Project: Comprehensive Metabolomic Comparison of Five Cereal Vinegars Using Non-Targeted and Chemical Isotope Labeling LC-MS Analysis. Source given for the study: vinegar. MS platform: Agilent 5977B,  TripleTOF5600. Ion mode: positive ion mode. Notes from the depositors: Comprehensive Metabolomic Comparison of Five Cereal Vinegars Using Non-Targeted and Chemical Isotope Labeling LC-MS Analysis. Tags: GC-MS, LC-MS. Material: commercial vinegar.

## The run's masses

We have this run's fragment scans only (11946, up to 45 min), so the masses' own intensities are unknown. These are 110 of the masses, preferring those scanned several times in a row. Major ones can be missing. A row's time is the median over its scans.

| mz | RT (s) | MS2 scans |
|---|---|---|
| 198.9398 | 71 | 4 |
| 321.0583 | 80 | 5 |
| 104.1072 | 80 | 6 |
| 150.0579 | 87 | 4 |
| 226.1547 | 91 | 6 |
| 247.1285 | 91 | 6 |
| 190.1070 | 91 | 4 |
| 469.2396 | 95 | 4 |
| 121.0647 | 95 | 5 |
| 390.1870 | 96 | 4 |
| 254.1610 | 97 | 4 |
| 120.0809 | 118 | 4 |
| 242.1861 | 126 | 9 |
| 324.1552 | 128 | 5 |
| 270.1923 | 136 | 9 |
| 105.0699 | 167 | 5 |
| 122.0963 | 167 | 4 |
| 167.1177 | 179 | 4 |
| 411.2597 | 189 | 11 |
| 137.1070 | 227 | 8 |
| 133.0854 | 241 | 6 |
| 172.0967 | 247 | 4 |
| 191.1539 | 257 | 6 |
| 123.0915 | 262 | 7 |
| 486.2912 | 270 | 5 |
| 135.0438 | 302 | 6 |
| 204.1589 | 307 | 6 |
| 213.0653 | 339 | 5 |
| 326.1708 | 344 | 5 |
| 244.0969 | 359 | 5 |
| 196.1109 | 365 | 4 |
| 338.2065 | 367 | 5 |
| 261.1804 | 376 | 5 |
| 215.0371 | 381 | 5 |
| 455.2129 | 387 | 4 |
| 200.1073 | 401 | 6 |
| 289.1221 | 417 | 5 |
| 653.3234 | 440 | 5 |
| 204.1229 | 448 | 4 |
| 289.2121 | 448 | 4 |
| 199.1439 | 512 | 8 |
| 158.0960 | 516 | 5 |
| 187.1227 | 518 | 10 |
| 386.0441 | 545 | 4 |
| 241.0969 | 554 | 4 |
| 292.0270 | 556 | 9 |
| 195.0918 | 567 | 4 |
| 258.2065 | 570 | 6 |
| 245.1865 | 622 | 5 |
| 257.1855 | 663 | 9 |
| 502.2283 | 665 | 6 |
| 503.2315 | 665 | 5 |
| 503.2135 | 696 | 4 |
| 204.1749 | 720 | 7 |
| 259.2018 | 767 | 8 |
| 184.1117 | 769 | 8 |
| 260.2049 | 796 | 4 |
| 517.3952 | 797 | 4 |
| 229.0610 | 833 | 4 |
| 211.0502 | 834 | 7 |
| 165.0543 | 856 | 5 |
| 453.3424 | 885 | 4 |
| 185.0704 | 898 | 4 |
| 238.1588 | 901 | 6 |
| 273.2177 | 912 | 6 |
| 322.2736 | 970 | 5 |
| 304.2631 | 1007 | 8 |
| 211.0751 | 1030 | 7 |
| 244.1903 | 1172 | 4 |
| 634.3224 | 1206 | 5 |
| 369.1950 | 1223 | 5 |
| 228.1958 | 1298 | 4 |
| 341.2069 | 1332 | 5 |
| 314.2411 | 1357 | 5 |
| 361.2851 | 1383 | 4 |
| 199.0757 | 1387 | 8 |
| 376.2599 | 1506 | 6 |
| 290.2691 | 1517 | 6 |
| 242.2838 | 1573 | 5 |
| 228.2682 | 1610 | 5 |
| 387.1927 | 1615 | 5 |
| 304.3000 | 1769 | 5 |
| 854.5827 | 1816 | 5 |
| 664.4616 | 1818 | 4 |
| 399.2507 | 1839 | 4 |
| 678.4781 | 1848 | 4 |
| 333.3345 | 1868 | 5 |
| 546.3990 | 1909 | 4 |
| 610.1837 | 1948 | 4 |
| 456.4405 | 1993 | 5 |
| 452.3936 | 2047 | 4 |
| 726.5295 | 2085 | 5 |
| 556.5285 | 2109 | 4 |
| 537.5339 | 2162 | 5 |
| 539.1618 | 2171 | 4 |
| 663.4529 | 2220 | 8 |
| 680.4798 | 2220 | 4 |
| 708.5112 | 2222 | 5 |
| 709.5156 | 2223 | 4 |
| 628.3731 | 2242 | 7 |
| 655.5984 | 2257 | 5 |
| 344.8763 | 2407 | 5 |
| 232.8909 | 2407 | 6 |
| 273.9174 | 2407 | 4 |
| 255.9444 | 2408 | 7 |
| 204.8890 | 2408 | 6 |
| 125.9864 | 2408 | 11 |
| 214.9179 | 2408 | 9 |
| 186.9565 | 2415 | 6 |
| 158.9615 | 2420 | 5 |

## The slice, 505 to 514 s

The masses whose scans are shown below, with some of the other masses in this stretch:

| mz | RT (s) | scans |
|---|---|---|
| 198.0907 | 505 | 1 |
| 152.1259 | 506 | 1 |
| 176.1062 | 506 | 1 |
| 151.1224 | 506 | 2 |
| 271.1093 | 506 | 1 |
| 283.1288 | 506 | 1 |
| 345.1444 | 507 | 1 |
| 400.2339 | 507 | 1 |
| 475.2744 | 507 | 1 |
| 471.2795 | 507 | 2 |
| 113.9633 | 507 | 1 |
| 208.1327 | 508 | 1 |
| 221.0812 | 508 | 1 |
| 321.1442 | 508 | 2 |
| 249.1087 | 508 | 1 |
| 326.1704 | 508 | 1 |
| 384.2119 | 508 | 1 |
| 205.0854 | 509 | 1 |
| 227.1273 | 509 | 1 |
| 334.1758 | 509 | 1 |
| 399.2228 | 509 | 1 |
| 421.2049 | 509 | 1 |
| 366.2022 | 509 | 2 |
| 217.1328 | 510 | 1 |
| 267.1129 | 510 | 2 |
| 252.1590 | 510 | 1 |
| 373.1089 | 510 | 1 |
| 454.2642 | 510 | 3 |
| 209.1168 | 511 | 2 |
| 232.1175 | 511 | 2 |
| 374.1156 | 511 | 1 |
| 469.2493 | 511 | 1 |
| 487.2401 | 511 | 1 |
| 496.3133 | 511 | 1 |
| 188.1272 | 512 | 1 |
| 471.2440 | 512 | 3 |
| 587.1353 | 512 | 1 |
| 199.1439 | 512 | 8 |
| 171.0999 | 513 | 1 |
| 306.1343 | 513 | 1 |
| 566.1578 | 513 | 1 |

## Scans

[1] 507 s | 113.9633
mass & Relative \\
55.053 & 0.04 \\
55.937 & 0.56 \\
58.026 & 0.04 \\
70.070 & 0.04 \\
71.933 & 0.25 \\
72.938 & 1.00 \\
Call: Likely inorganic or metal-containing ion. (p = 0.80)

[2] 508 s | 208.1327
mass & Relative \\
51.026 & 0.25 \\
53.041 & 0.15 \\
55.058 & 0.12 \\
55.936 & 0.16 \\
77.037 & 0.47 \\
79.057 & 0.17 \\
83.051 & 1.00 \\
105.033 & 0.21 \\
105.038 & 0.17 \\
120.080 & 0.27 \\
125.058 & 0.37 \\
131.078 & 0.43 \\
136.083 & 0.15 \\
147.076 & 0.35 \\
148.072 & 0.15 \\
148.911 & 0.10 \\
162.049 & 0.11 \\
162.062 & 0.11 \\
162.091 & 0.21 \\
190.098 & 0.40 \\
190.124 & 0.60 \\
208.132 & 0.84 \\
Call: Mass differences fit H2O to 190.124, C2H6O to 162.091.

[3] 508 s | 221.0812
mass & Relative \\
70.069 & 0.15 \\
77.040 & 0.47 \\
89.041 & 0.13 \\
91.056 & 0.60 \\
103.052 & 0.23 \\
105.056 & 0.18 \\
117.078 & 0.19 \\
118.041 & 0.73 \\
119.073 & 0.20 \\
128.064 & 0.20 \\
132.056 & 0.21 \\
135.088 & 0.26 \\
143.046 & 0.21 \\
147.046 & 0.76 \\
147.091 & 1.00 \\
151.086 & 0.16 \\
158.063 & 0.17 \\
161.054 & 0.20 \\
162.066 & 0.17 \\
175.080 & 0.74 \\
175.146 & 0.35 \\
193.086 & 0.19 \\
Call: C12H13O4+; most likely C12H12O4 as [M+H]+. No structure assigned. Some main peaks are unassigned, so the spectrum may be mixed.

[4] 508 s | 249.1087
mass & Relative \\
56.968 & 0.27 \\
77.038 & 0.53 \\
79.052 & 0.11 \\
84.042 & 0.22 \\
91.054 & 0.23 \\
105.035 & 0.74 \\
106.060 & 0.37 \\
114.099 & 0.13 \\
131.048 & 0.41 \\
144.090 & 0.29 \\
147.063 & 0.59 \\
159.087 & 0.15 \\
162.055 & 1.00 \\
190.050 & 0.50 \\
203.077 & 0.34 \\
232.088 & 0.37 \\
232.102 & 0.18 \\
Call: Small ions: 91.054 C7H7+.

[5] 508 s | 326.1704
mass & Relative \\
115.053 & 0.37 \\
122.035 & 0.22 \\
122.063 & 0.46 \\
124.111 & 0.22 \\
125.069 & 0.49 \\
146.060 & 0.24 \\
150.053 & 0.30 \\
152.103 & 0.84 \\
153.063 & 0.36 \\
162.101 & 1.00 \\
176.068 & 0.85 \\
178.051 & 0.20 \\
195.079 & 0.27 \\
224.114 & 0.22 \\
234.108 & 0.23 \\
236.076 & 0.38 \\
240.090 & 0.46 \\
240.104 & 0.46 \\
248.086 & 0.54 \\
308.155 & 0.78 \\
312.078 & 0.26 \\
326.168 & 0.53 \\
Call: Unknown.

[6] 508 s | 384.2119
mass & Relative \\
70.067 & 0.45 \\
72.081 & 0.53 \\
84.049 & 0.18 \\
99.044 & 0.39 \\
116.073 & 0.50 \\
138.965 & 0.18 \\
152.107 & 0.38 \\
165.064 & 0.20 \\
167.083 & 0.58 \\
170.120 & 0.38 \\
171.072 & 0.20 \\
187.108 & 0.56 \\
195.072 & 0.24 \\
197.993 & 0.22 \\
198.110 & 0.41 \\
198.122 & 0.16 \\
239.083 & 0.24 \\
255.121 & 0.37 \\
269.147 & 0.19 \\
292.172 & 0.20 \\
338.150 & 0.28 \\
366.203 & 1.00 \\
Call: Mass differences fit H2O to 366.203. Small ions: 72.081 C4H10N+.

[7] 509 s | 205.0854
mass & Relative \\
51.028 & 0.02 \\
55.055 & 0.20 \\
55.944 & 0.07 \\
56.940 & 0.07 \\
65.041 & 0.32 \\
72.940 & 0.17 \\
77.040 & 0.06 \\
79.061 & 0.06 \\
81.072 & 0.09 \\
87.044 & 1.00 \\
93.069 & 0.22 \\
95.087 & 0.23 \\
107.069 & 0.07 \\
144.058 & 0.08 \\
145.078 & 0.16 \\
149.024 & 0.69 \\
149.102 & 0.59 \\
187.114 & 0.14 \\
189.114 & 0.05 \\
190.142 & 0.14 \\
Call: C12H13O3+; most likely C12H12O3 as [M+H]+. No structure assigned. (p = 0.79).
Chance of each structure:
- Monobutyl phthalate, CCCCOC(=O)c1ccccc1C(=O)O as [M+H-H2O]+ 12%
- 2-(2-methyl-1,3-dioxolan-2-yl)-1-benzofuran, CC1(c2cc3ccccc3o2)OCCO1 as [M+H]+ 3%
- not listed 85%
Assigned peaks:
- 55.055 C4H7+
- 87.044 C4H7O2+
- 93.069 C7H9+
- 149.024 C8H5O3+ (loss of C4H8)

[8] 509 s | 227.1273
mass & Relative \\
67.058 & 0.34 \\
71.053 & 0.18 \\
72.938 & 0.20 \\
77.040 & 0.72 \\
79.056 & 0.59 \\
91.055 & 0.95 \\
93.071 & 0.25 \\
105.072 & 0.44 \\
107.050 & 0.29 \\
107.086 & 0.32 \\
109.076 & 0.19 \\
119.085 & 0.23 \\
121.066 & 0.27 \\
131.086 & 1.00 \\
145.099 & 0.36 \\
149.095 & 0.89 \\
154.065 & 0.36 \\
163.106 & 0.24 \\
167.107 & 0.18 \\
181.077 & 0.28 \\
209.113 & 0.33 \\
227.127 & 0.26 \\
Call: C12H19O4+; most likely C12H18O4 as [M+H]+. No structure assigned. (p = 0.90). Class: Fatty Acyls.
Chance of each structure for C12H18O4 [M+H]+:
- 12-hydroxyjasmonic acid, O=C(O)CC1CCC(=O)C1CC=CCCO 42%
- 4'-hydroxyjasmonic acid, CC(O)C=CCC1C(=O)CCC1CC(=O)O 8%
- 8-hydroxyjasmonic acid, CCC=CC(O)C1C(=O)CCC1CC(=O)O 4%
- not listed 46%
Assigned peaks:
- 77.040 C6H5+
- 91.055 C7H7+
- 93.071 C7H9+
- 107.050 C7H7O+
- 107.086 C8H11+
- 119.085 C9H11+
- 121.066 C8H9O+
- 131.086 C10H11+
- 149.095 C10H13O+ (loss of C2H6O3)
- 167.107 C10H15O2+ (loss of C2H4O2)
- 227.127 C12H19O4+ precursor

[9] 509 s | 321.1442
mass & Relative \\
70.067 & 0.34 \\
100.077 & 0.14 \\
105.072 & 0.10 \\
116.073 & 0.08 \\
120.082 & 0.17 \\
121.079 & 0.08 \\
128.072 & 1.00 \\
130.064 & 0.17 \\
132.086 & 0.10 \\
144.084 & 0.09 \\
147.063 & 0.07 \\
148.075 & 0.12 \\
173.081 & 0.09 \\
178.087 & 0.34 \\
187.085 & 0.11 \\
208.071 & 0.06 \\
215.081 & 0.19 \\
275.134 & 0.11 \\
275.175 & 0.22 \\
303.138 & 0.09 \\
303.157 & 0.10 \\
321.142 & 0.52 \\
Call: Small ions: 128.072 C6H10NO2+, 100.077 C5H10NO+.

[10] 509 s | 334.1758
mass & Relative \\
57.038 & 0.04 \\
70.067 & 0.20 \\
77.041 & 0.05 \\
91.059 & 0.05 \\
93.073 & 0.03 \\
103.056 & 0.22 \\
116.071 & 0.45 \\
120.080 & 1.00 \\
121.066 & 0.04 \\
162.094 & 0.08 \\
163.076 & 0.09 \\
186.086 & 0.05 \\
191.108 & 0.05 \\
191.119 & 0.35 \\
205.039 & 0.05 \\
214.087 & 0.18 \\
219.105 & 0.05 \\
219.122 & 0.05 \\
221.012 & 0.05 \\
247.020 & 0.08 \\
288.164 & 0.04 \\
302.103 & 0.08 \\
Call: C17H24N3O4+; most likely C17H23N3O4 as [M+H]+. No structure assigned. (p = 0.81).
Chance of each structure for C17H23N3O4 [M+H]+:
- Phe-Ala-Pro, CC(NC(=O)C(N)Cc1ccccc1)C(=O)N1CCCC1C(=O)O 20%
- Ala-Phe-Pro, CC(N)C(=O)NC(Cc1ccccc1)C(=O)N1CCCC1C(=O)O 13%
- not listed 67%
Assigned peaks:
- 116.071 C5H10NO2+
- 163.076 C10H11O2+
- 191.108 C12H15O2+
- 191.119 C11H15N2O+
- 214.087 C13H12NO2+

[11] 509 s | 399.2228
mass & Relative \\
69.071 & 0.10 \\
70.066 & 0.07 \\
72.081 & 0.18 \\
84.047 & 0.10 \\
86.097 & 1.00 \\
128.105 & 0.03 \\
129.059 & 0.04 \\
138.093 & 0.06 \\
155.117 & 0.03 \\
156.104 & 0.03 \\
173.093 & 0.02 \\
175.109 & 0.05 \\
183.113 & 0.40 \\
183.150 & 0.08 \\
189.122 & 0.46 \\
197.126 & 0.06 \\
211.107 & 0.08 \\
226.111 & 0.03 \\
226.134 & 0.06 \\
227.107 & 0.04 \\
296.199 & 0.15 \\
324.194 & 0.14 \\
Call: C18H31N4O6+; most likely C18H30N4O6 as [M+H]+. No structure assigned. (p = 0.85).
Assigned peaks:
- 69.071 C5H9+
- 70.066 C4H8N+
- 72.081 C4H10N+
- 86.097 C5H12N+
- 138.093 C8H12NO+
- 175.109 C7H15N2O3+
- 183.113 C9H15N2O2+
- 183.150 C10H19N2O+
- 197.126 C5H17N4O4+
- 211.107 C10H15N2O3+
- 324.194 C16H26N3O4+ (loss of C2H5NO2)

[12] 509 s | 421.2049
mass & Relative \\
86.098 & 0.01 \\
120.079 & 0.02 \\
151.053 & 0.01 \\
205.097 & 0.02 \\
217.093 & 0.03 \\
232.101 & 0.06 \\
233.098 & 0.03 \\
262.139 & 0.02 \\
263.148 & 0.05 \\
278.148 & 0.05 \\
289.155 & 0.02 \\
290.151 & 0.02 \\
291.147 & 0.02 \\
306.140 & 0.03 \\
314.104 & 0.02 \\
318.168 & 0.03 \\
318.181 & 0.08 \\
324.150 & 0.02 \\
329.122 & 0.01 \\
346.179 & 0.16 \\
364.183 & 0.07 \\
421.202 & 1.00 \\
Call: Small ions: 86.098 C5H12N+.

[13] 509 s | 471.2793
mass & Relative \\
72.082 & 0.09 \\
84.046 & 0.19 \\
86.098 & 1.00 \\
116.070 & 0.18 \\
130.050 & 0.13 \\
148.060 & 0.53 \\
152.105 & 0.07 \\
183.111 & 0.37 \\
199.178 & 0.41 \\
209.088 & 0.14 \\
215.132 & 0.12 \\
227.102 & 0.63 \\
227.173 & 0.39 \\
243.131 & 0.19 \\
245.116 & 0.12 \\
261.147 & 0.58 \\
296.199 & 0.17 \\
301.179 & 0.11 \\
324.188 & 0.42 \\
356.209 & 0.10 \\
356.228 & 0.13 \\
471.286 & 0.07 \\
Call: Tentative composition C22H39N4O7+. (p = 0.57).
Assigned peaks:
- 72.082 C4H10N+
- 84.046 C4H6NO+
- 116.070 C5H10NO2+
- 130.050 C5H8NO3+
- 148.060 C5H10NO4+
- 209.088 C5H13N4O5+
- 215.132 C14H17NO+•
- 227.102 C10H15N2O4+
- 243.131 C6H19N4O6+
- 245.116 C13H15N3O2+•
- 296.199 C15H26N3O3+
- 301.179 C19H25O3+
- 356.209 C18H30NO6+
- 471.286 C22H39N4O7+ precursor

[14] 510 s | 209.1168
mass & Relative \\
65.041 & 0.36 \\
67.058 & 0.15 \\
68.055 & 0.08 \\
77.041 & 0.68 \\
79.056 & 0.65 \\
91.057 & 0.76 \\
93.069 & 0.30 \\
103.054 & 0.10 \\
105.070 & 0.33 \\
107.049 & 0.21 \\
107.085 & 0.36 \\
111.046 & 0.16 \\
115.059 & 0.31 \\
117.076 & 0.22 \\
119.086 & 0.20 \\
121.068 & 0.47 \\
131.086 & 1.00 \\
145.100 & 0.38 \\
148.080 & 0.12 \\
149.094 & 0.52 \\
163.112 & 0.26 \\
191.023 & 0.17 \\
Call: Appears at about the same time as scan 8, and together they fit one molecule, C12H18O4, as [M+H]+ there and [M+H-H2O]+ here. So this ion is probably C12H17O3+.

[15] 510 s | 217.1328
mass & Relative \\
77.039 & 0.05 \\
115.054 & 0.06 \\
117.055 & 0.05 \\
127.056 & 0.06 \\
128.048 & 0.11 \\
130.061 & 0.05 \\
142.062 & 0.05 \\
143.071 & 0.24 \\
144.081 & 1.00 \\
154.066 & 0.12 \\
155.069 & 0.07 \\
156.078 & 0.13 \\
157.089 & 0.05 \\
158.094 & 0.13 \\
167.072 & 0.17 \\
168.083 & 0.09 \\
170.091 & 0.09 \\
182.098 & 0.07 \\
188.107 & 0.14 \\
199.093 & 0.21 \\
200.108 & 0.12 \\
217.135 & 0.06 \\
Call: Tentative composition C13H17N2O+. This spectrum alone may not be enough to confirm it. (p = 0.76).
Assigned peaks:
- 77.039 C6H5+
- 115.054 C9H7+
- 144.081 C10H10N+ (loss of C3H7NO)
- 154.066 C11H8N+
- 182.098 C13H12N+ (loss of H2O + NH3)
- 188.107 C12H14NO+ (loss of CH3N)
- 200.108 C13H14NO+ (loss of NH3)
- 217.135 C13H17N2O+ precursor

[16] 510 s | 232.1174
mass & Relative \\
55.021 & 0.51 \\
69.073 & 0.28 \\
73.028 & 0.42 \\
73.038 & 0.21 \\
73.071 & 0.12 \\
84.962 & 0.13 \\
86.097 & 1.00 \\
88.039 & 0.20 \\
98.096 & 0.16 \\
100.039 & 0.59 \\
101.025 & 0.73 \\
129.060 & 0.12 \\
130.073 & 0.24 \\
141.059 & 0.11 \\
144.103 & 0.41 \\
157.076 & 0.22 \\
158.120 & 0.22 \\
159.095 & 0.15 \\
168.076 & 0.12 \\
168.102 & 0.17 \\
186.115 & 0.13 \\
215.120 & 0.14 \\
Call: C10H18NO5+; most likely C10H17NO5 as [M+H]+. No structure assigned. (p = 0.78). Class: Carboxylic acids and derivatives.
Chance of each structure for C10H17NO5 [M+H]+:
- 2-(3-carboxypropanoylamino)-3-methylpentanoic acid, CCC(C)C(NC(=O)CCC(=O)O)C(=O)O 40%
- N-succinyl-leucine, CC(C)CC(NC(=O)CCC(=O)O)C(=O)O 28%
- 2-[(2-acetyloxyacetyl)amino]-3-methylpentanoic acid, CCC(C)C(NC(=O)COC(C)=O)C(=O)O 4%
- not listed 28%
Assigned peaks:
- 73.028 C3H5O2+
- 86.097 C5H12N+
- 88.039 C3H6NO2+
- 98.096 C6H12N+
- 100.039 C4H6NO2+
- 144.103 C7H14NO2+ (loss of C3H4O3)
- 168.102 C9H14NO2+ (loss of CH2O2 + H2O)

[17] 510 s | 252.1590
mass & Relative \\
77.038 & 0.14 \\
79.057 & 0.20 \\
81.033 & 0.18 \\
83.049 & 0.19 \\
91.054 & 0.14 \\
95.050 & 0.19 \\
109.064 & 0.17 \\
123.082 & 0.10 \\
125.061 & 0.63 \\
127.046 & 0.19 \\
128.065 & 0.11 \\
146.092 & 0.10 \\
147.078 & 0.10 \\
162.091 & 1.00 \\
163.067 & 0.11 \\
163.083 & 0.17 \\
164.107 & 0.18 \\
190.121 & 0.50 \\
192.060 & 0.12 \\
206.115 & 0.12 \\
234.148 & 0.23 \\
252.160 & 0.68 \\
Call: C14H22NO3+; most likely C14H21NO3 as [M+H]+. No structure assigned. (p = 0.76).
Assigned peaks:
- 77.038 C6H5+
- 81.033 C5H5O+
- 83.049 C5H7O+
- 91.054 C7H7+
- 95.050 C6H7O+
- 123.082 C8H11O+
- 125.061 C7H9O2+
- 162.091 C10H12NO+ (loss of C4H10O2)
- 164.107 C10H14NO+ (loss of C4H8O2)
- 234.148 C14H20NO2+ (loss of H2O)
- 252.160 C14H22NO3+ precursor

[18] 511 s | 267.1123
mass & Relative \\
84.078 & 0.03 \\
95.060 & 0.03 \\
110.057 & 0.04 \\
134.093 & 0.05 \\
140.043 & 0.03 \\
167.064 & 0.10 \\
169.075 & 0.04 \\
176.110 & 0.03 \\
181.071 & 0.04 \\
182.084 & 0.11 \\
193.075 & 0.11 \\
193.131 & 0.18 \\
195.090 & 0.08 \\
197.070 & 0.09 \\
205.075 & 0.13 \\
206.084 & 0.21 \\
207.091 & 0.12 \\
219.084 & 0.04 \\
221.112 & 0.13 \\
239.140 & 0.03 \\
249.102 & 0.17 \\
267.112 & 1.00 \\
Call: Mass differences fit H2O to 249.102, C2H4O2 to 207.091.

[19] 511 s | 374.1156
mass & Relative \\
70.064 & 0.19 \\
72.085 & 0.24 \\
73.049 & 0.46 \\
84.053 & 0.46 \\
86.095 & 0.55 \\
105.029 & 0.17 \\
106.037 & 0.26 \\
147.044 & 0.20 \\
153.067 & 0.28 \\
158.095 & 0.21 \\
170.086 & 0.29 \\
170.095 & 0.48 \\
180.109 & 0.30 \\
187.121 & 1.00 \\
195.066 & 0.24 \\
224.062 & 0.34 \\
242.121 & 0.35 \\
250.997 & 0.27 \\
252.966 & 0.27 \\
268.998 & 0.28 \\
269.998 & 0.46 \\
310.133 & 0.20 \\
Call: Small ions: 70.064 C4H8N+.

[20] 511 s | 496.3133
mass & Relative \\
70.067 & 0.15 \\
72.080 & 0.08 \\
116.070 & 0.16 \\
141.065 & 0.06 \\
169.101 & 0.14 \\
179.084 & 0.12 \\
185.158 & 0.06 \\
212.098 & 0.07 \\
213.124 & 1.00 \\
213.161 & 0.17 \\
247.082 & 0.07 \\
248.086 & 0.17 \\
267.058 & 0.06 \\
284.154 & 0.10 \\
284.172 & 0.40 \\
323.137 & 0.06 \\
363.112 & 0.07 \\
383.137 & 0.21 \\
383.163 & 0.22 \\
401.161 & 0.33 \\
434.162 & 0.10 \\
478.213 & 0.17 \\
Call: Small ions: 116.070 C5H10NO2+, 72.080 C4H10N+.

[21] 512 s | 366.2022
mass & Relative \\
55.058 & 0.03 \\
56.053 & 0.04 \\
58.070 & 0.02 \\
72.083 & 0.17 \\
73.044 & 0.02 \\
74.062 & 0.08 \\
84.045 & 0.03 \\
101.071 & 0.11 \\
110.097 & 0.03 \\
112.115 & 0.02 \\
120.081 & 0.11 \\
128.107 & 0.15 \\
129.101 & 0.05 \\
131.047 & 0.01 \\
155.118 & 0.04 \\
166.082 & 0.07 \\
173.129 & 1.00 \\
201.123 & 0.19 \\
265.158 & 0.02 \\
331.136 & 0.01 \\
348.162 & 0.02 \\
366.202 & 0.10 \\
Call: [M+H]+ of C18H27N3O5; a weak lead is Thr-Val-Phe, CC(C)C(NC(=O)C(N)C(C)O)C(=O)NC(Cc1ccccc1)C(=O)O or something close to it. (p = 0.53).
Assigned peaks:
- 101.071 C4H9N2O+
- 120.081 C8H10N+
- 128.107 C7H14NO+
- 166.082 C4H12N3O4+
- 173.129 C8H17N2O2+
- 201.123 C9H17N2O3+
- 366.202 C18H28N3O5+ precursor

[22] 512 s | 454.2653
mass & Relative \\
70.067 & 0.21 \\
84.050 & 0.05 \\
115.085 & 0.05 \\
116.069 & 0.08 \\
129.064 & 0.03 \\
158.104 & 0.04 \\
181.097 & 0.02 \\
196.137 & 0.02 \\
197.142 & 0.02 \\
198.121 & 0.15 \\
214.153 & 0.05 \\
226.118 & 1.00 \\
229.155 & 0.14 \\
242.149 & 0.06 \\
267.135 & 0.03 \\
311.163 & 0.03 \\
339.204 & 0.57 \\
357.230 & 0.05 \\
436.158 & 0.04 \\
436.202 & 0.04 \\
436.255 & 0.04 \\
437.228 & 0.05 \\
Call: C21H36N5O6+; most likely C21H35N5O6 as [M+H]+. No structure assigned. (p = 0.98). Class: Polypeptides.
Chance of each structure for C21H35N5O6 [M+H]+:
- CCC(C)C(NC(=O)C(CCC(N)=O)NC(=O)C1CCCN1)C(=O)N1CCCC1C(=O)O (in silico) 6%
- CC(C)CC(NC(=O)C(CCC(N)=O)NC(=O)C1CCCN1)C(=O)N1CCCC1C(=O)O (in silico) 6%
- not listed 88%
Assigned peaks:
- 158.104 C5H12N5O+
- 226.118 C10H16N3O3+
- 229.155 C11H21N2O3+
- 242.149 C11H20N3O3+
- 339.204 C16H27N4O4+

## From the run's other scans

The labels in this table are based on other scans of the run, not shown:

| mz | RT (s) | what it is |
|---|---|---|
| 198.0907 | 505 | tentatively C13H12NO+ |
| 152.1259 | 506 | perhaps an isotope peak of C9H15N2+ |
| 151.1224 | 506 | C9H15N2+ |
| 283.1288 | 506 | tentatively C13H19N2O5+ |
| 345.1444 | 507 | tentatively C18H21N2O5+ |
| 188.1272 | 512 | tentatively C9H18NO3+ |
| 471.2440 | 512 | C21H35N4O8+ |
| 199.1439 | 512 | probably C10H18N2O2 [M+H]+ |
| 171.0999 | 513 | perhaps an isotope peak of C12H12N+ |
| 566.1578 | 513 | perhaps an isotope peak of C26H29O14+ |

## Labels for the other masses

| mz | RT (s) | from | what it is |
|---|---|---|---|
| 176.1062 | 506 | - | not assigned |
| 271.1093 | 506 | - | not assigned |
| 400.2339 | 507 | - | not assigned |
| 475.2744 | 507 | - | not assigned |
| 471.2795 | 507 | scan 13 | tentatively C22H39N4O7+ |
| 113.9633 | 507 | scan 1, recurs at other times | probably an inorganic or metal-containing ion (perhaps background, or a peak's tail) |
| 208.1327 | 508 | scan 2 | not assigned |
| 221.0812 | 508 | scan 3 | probably C12H12O4 [M+H]+ (the spectrum may be mixed) |
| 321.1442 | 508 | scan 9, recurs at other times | not assigned (perhaps background, or a peak's tail) |
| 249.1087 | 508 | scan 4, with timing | probably [M+Na]+ of the molecule that gives 227.1273 (C12H18O4) |
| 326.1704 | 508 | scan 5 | not assigned |
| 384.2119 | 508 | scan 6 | not assigned |
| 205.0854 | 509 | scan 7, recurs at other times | probably C12H12O3 [M+H]+ (perhaps background, or a peak's tail) |
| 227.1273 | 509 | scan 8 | probably C12H18O4 [M+H]+ |
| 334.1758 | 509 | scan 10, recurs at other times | probably C17H23N3O4 [M+H]+ (perhaps background, or a peak's tail) |
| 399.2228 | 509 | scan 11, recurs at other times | probably C18H30N4O6 [M+H]+ (perhaps background, or a peak's tail) |
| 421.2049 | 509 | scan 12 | not assigned |
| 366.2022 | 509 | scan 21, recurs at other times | tentatively Thr-Val-Phe or an isomer, C18H27N3O5 [M+H]+ (perhaps background, or a peak's tail) |
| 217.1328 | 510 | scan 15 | tentatively C13H17N2O+ |
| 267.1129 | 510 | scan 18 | not assigned |
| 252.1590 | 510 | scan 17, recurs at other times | probably C14H21NO3 [M+H]+ (perhaps background, or a peak's tail) |
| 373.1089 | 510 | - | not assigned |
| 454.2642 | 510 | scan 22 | probably C21H35N5O6 [M+H]+ |
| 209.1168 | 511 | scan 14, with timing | probably [M+H-H2O]+ of the molecule that gives 227.1273 (C12H18O4) |
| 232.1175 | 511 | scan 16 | probably C10H17NO5 [M+H]+ |
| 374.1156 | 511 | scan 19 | not assigned |
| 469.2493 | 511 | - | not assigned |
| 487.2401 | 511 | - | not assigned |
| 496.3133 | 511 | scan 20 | not assigned |
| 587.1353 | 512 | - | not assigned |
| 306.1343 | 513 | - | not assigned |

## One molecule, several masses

- At 509 s, 3 masses probably come from one molecule, C12H18O4: 227.1273 [M+H]+, 249.1087 [M+Na]+ and 209.1168 [M+H-H2O]+.